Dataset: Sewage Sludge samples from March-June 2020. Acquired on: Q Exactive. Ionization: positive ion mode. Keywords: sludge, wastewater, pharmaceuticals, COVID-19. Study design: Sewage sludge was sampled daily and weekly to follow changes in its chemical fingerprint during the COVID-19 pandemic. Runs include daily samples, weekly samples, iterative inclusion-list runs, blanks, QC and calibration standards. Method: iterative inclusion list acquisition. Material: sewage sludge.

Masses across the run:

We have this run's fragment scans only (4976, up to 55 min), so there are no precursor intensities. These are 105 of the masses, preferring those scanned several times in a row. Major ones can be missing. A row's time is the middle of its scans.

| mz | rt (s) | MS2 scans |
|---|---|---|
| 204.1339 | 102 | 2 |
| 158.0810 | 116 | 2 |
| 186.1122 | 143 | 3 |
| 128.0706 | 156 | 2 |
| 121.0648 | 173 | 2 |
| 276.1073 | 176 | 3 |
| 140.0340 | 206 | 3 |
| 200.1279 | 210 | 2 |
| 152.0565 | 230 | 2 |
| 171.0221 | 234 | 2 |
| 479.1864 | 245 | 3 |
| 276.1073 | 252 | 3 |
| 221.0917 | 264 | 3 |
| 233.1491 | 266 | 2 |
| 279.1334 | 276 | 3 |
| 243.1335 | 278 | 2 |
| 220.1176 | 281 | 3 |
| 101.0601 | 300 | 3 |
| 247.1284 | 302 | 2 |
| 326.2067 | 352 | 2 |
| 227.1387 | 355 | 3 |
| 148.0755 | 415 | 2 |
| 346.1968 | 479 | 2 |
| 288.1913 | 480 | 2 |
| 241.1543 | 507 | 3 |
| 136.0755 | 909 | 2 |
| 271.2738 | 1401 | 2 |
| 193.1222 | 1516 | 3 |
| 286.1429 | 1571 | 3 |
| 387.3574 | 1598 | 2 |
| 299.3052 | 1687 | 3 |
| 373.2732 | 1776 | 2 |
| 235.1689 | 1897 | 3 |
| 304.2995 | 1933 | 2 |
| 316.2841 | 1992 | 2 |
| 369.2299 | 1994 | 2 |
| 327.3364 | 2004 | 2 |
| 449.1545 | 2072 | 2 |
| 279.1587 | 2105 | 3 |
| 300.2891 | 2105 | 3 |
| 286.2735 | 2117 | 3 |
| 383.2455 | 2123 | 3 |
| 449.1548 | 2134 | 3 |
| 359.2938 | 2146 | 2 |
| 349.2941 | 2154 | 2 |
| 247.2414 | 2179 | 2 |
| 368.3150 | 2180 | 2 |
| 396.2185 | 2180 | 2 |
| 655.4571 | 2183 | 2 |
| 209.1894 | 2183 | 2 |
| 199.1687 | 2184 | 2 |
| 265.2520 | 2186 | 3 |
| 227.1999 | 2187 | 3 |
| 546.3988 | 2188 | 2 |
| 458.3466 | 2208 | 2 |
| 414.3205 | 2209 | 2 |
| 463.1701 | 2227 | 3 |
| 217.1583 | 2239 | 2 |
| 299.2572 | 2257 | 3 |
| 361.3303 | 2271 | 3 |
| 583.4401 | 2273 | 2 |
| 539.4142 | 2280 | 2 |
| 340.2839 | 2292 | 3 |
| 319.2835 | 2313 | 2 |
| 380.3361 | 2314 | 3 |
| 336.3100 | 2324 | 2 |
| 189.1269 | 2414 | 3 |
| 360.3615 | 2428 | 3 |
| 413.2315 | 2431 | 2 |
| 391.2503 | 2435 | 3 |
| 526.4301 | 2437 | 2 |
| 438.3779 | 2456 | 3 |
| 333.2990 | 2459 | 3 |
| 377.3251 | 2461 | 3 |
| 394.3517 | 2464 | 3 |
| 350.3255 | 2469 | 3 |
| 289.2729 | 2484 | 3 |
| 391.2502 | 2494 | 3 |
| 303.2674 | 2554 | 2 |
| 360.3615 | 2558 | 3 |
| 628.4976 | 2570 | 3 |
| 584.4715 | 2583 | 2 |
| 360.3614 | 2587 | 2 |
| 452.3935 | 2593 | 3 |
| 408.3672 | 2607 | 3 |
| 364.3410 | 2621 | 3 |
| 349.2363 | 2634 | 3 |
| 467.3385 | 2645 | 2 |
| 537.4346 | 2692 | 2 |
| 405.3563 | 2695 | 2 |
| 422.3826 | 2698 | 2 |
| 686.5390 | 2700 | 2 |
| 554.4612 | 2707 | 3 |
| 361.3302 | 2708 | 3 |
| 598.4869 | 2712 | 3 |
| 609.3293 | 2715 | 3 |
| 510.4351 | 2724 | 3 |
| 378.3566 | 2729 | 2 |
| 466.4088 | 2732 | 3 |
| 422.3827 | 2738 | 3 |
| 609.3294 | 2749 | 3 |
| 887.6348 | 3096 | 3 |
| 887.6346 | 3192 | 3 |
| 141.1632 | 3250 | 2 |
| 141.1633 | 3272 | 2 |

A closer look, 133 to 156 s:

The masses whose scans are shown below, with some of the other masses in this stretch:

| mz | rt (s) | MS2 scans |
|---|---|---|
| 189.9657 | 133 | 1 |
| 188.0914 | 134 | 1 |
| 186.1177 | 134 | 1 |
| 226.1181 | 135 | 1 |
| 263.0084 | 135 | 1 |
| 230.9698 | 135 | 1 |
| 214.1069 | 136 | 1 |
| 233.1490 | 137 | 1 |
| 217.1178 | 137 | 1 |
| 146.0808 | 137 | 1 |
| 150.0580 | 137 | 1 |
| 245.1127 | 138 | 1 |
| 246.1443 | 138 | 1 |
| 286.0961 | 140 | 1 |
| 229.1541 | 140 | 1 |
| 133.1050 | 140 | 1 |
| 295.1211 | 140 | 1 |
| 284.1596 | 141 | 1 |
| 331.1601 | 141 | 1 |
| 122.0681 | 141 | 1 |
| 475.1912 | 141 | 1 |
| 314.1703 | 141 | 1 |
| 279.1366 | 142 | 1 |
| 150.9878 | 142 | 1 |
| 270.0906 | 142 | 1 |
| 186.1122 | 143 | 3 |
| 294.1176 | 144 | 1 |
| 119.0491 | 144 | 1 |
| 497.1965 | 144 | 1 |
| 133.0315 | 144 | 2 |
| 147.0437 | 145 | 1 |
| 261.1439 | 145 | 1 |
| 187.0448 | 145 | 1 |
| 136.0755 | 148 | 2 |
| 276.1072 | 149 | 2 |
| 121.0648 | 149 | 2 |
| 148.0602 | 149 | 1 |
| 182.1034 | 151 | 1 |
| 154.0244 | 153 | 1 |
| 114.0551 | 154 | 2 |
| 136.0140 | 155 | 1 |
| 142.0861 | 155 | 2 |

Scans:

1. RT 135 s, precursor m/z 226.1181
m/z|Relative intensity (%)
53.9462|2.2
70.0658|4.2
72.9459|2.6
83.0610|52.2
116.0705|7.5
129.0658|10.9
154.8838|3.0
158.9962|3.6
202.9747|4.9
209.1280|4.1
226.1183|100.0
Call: Likely formula C10H15N3O3 ([M+H]+, ion C10H16N3O3+). Estimated probability 0.97. Class: Carboxylic acids and derivatives.
Chance of each structure for C10H15N3O3 [M+H]+:
  NC1=NC(C(=O)N2CCCC2C(=O)O)CC1 (in silico), p=0.17
  none of these, p=0.83
Fragment ions:
  70.0658 C4H8N+
  83.0610 C4H7N2+
  116.0705 C5H10NO2+
  129.0658 C5H9N2O2+ loss of C5H7NO
  226.1183 C10H16N3O3+ (precursor)

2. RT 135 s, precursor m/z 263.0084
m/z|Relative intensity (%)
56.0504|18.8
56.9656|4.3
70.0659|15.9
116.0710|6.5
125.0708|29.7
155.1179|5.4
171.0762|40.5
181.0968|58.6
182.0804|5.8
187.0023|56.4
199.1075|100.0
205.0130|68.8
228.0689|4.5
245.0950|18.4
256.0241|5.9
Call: No confident match or formula.

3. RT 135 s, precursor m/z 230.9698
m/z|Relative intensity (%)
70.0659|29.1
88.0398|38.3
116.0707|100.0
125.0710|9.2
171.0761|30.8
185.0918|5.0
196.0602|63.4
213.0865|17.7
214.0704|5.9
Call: Unknown.

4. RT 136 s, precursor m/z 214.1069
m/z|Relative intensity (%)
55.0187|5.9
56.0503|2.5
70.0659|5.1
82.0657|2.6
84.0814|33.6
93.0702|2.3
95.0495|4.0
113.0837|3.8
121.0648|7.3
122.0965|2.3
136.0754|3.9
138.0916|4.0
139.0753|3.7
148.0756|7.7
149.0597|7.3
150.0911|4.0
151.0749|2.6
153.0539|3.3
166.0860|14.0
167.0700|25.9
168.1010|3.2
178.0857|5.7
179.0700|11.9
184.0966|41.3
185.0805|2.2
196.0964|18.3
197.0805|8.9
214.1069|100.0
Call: Likely formula C10H15NO4 ([M+H]+, ion C10H16NO4+). Estimated probability 0.75.
Fragment ions:
  55.0187 C3H3O+
  56.0503 C3H6N+
  70.0659 C4H8N+
  82.0657 C5H8N+
  84.0814 C5H10N+
  93.0702 C7H9+
  95.0495 C6H7O+
  121.0648 C8H9O+ loss of C2H7NO3
  122.0965 C8H12N+ loss of C2H4O4
  136.0754 C8H10NO+ loss of C2H6O3
  138.0916 C8H12NO+ loss of C2H4O3
  139.0753 C8H11O2+ loss of C2H5NO2
  148.0756 C9H10NO+
  149.0597 C9H9O2+
  150.0911 C9H12NO+ loss of CH2O2 + H2O
  151.0749 C9H11O2+ loss of CH5NO2
  166.0860 C9H12NO2+ loss of CH4O2
  167.0700 C9H11O3+ loss of CH5NO
  179.0700 C10H11O3+ loss of H2O + NH3
  184.0966 C9H14NO3+ loss of CH2O
  185.0805 C9H13O4+ loss of CH3N
  196.0964 C10H14NO3+ loss of H2O
  197.0805 C10H13O4+ loss of NH3
  214.1069 C10H16NO4+ (precursor)

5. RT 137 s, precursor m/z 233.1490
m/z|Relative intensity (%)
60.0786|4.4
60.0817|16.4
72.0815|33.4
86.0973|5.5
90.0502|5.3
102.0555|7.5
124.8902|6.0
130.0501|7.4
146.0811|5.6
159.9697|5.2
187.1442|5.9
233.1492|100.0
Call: The ion is C10H21N2O4+. Estimated probability 0.99. Class: Carboxylic acids and derivatives.
Fragment ions:
  60.0817 C3H10N+
  72.0815 C4H10N+
  86.0973 C5H12N+
  102.0555 C4H8NO2+
  130.0501 C5H8NO3+
  146.0811 C6H12NO3+ loss of C4H9NO
  187.1442 C9H19N2O2+ loss of CH2O2
  233.1492 C10H21N2O4+ (precursor)

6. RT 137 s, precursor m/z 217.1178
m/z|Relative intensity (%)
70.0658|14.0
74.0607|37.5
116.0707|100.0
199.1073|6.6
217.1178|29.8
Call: H-thr-pro-oh, C9H16N2O4, [M+H]+, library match (level 2). SMILES O=C(O)C1CCCN1C(=O)C(N)C(C)O. Belongs to Carboxylic acids and derivatives.
Fragment ions:
  70.0658 C4H8N+ pyrrolinium (proline/pyrrolidine immonium)
  74.0607 C3H8NO+
  116.0707 C5H10NO2+ (*N1CCCC1C(=O)O)
  199.1073 C9H15N2O3+ loss of H2O
  217.1178 C9H17N2O4+ (precursor)

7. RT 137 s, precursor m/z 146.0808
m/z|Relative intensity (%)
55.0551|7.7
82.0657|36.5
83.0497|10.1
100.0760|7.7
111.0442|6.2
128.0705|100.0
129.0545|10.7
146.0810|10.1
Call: The ion is C6H12NO3+. Estimated probability 1.00.
Fragment ions:
  55.0551 C4H7+ loss of C2H5NO3
  82.0657 C5H8N+ loss of CH2O2 + H2O
  83.0497 C5H7O+ loss of CH5NO2
  100.0760 C5H10NO+ loss of CH2O2
  111.0442 C6H7O2+ loss of H2O + NH3
  128.0705 C6H10NO2+ loss of H2O
  129.0545 C6H9O3+ loss of NH3
  146.0810 C6H12NO3+ (precursor)

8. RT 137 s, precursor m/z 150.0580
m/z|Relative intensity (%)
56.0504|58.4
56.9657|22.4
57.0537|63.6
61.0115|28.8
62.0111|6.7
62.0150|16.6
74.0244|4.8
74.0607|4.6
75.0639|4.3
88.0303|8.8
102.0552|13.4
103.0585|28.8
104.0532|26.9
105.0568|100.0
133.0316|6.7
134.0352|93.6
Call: The ion is C5H12NO2S+. Much of the strong signal is not assigned to this ion.

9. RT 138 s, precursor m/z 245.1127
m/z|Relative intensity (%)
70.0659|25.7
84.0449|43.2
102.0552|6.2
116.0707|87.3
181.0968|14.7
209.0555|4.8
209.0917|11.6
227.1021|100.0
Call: The ion is C10H17N2O5+. Estimated probability 1.00. Class: Carboxylic acids and derivatives.
Fragment ions:
  70.0659 C4H8N+
  84.0449 C4H6NO+
  102.0552 C4H8NO2+
  116.0707 C5H10NO2+
  181.0968 C9H13N2O2+ loss of CH2O2 + H2O
  209.0917 C10H13N2O3+ loss of 2 H2O

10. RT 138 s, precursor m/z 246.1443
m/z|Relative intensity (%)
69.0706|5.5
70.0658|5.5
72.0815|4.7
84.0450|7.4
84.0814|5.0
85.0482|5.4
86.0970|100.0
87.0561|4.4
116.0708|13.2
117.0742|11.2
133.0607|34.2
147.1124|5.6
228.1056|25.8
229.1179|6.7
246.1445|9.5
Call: Likely formula C10H19N3O4 ([M+H]+, ion C10H20N3O4+). Estimated probability 0.99.
Chance of each structure for C10H19N3O4 [M+H]+:
  Ile-Asn, CCC(C)C(N)C(=O)NC(CC(N)=O)C(=O)O, p=0.21
  none of these, p=0.79
Fragment ions:
  69.0706 C5H9+
  70.0658 C4H8N+
  72.0815 C4H10N+
  84.0450 C4H6NO+
  84.0814 C5H10N+
  86.0970 C5H12N+
  87.0561 C3H7N2O+
  116.0708 C5H10NO2+
  133.0607 C4H9N2O3+
  147.1124 C6H15N2O2+ loss of C4H5NO2
  229.1179 C10H17N2O4+ loss of NH3
  246.1445 C10H20N3O4+ (precursor)

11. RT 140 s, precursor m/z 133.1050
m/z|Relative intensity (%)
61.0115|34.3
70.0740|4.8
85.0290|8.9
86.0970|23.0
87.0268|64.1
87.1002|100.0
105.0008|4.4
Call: The ion is C6H14NO2+. The selected precursor is its M+1 isotope peak.

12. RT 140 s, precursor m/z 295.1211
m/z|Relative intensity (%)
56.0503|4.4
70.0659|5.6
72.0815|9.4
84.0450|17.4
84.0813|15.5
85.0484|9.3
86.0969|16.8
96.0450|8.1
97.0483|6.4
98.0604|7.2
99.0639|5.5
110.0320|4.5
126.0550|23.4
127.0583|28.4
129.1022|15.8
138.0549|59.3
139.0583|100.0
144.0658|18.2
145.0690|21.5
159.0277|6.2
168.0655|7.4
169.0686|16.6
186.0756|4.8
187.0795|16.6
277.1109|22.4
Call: The ion is C11H20NO8+. The selected precursor is its M+1 isotope peak.

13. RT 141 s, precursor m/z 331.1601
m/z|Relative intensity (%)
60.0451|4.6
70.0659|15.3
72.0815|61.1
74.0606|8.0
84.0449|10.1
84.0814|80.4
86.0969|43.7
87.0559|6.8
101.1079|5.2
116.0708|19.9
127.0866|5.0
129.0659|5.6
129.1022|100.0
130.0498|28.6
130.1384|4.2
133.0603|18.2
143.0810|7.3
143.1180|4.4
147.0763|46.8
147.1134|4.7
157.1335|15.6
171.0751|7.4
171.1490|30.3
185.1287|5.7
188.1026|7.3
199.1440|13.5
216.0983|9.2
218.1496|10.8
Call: Tentative composition C13H23N4O6+. The call may need more than this one scan. Estimated probability 0.56.
Fragment ions:
  60.0451 C2H6NO+
  70.0659 C4H8N+
  72.0815 C4H10N+
  74.0606 C3H8NO+
  84.0449 C4H6NO+
  84.0814 C5H10N+
  86.0969 C5H12N+
  87.0559 C3H7N2O+
  101.1079 C5H13N2+
  116.0708 C5H10NO2+
  127.0866 C6H11N2O+
  129.0659 C5H9N2O2+
  129.1022 C6H13N2O+
  130.0498 C5H8NO3+
  133.0603 C4H9N2O3+
  143.0810 C6H11N2O2+
  143.1180 C7H15N2O+
  147.0763 C5H11N2O3+
  147.1134 C6H15N2O2+
  157.1335 C8H17N2O+
  171.1490 C9H19N2O+
  185.1287 C9H17N2O2+
  188.1026 C7H14N3O3+
  199.1440 C10H19N2O2+
  216.0983 C8H14N3O4+
  218.1496 C9H20N3O3+

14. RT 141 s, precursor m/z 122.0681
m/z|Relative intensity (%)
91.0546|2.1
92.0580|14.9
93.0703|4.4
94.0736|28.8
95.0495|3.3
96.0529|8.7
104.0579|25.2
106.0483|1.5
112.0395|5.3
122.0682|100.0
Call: The ion is C8H9O+. The selected precursor is its M+1 isotope peak.

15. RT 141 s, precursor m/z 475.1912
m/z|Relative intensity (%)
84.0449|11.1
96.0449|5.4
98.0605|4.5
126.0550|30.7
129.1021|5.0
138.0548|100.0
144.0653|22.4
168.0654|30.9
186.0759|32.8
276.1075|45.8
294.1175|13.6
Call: Low-mass fragments fit 138.0548 C7H8NO2+, 129.1021 C6H13N2O+, 126.0550 C6H8NO2+, 96.0449 C5H6NO+, 84.0449 C4H6NO+.

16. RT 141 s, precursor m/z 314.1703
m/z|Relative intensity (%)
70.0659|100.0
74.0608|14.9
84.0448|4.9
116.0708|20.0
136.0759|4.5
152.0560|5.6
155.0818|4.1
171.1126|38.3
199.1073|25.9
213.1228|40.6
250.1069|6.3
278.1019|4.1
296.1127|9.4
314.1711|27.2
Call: [M+H]+ of C14H23N3O5; probably Thr-Pro-Pro, CC(O)C(N)C(=O)N1CCCC1C(=O)N1CCCC1C(=O)O or a near isomer. Estimated probability 0.76. Class: Polypeptides.
Fragment ions:
  70.0659 C4H8N+
  74.0608 C3H8NO+
  84.0448 C4H6NO+
  116.0708 C5H10NO2+
  136.0759 C8H10NO+
  152.0560 C4H10NO5+
  155.0818 C7H11N2O2+
  171.1126 C8H15N2O2+
  199.1073 C9H15N2O3+
  314.1711 C14H24N3O5+ (precursor)

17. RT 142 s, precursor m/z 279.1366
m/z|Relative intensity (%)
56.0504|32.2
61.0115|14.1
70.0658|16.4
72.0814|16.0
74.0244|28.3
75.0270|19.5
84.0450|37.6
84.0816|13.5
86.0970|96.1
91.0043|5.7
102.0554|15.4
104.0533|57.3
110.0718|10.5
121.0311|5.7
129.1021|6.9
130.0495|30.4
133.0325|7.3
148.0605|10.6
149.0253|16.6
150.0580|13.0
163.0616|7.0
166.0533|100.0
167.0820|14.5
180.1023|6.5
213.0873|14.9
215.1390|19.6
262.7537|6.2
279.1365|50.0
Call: Likely formula C11H22N2O4S ([M+H]+, ion C11H23N2O4S+). Estimated probability 0.76. Class: Carboxylic acids and derivatives.
Fragment ions:
  56.0504 C3H6N+
  61.0115 C2H5S+
  70.0658 C4H8N+
  72.0814 C4H10N+
  74.0244 C2H4NO2+
  75.0270 C3H7S+
  84.0450 C4H6NO+
  84.0816 C5H10N+
  86.0970 C5H12N+
  102.0554 C4H8NO2+
  104.0533 C4H10NS+
  121.0311 C4H9O2S+
  129.1021 C6H13N2O+
  130.0495 C5H8NO3+
  133.0325 C5H9O2S+
  148.0605 C5H10NO4+
  150.0580 C5H12NO2S+
  166.0533 C5H12NO3S+
  167.0820 C8H11N2O2+
  180.1023 C10H14NO2+
  215.1390 C10H19N2O3+ loss of CH4OS
  279.1365 C11H23N2O4S+ (precursor)

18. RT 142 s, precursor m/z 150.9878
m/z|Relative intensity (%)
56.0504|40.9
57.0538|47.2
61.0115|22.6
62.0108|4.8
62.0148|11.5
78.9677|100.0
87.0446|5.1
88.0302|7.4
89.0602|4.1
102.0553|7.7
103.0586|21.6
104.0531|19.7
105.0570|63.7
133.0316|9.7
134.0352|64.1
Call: Tentative composition C4H7O2S2+. Much of the strong signal is not assigned to this ion.

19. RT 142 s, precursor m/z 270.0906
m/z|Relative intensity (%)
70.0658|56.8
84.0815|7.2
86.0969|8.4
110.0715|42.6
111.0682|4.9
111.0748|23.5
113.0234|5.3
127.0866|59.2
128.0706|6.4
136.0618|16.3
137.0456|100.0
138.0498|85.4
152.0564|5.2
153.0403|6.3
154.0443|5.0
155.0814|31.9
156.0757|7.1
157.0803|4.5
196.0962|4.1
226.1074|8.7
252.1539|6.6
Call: Neutral losses: C5H8O4 to 138.0498. Low-mass fragments fit 155.0814 C7H11N2O2+, 128.0706 C6H10NO2+, 127.0866 C6H11N2O+, 113.0234 C5H5O3+, 110.0715 C5H8N3+, 86.0969 C5H12N+, 84.0815 C5H10N+. Commonly read as 110.0715 (histidine immonium), though other structures fit.

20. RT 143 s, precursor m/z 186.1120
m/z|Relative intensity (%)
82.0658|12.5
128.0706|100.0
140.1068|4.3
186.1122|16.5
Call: The ion is C9H16NO3+. Estimated probability 1.00. Class: Carboxylic acids and derivatives.
Fragment ions:
  82.0658 C5H8N+
  128.0706 C6H10NO2+ loss of C3H6O
  140.1068 C8H14NO+ loss of CH2O2
  186.1122 C9H16NO3+ (precursor)

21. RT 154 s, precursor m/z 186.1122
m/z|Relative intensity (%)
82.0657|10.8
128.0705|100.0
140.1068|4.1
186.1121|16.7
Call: The ion is C9H16NO3+. Estimated probability 1.00.
Fragment ions:
  82.0657 C5H8N+
  128.0705 C6H10NO2+ loss of C3H6O
  140.1068 C8H14NO+ loss of CH2O2
  186.1121 C9H16NO3+ (precursor)

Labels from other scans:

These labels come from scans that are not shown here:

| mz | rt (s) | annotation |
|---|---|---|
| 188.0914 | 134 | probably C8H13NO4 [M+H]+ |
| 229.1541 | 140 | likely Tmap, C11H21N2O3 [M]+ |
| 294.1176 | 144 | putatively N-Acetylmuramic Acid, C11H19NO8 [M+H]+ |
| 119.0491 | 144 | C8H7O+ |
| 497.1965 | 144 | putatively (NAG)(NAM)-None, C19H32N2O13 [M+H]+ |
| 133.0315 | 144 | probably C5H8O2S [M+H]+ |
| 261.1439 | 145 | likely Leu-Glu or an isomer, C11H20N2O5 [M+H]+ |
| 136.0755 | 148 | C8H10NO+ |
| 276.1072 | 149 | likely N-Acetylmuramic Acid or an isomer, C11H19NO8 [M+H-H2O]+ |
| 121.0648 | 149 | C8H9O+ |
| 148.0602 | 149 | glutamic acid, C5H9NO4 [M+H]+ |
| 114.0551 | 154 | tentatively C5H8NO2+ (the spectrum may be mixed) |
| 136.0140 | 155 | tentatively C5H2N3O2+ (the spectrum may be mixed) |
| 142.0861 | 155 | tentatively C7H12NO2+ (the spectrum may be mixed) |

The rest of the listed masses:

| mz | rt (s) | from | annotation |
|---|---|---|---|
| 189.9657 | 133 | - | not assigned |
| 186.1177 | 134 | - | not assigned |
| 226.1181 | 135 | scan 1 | probably C10H15N3O3 [M+H]+ |
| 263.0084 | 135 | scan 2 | not assigned |
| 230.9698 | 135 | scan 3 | not assigned |
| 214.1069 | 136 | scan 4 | probably C10H15NO4 [M+H]+ |
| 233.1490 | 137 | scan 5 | C10H21N2O4+ |
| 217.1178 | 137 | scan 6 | putatively H-thr-pro-oh, C9H16N2O4 [M+H]+ |
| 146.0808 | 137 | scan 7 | C6H12NO3+ |
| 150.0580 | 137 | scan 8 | probably C5H12NO2S+ (the spectrum may be mixed) |
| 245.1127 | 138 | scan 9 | C10H17N2O5+ |
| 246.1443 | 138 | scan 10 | probably C10H19N3O4 [M+H]+ |
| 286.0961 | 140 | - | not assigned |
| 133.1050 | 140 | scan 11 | perhaps an isotope peak of C6H14NO2+ |
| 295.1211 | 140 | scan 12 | perhaps an isotope peak of C11H20NO8+ |
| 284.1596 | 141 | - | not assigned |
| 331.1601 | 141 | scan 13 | tentatively C13H23N4O6+ |
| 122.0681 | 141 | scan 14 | perhaps an isotope peak of C8H9O+ |
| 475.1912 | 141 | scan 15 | not assigned |
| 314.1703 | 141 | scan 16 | likely Thr-Pro-Pro or an isomer, C14H23N3O5 [M+H]+ |
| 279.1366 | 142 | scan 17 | probably C11H22N2O4S [M+H]+ |
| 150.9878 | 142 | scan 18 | tentatively C4H7O2S2+ (the spectrum may be mixed) |
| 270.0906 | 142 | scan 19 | not assigned |
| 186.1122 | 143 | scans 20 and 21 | C9H16NO3+ |
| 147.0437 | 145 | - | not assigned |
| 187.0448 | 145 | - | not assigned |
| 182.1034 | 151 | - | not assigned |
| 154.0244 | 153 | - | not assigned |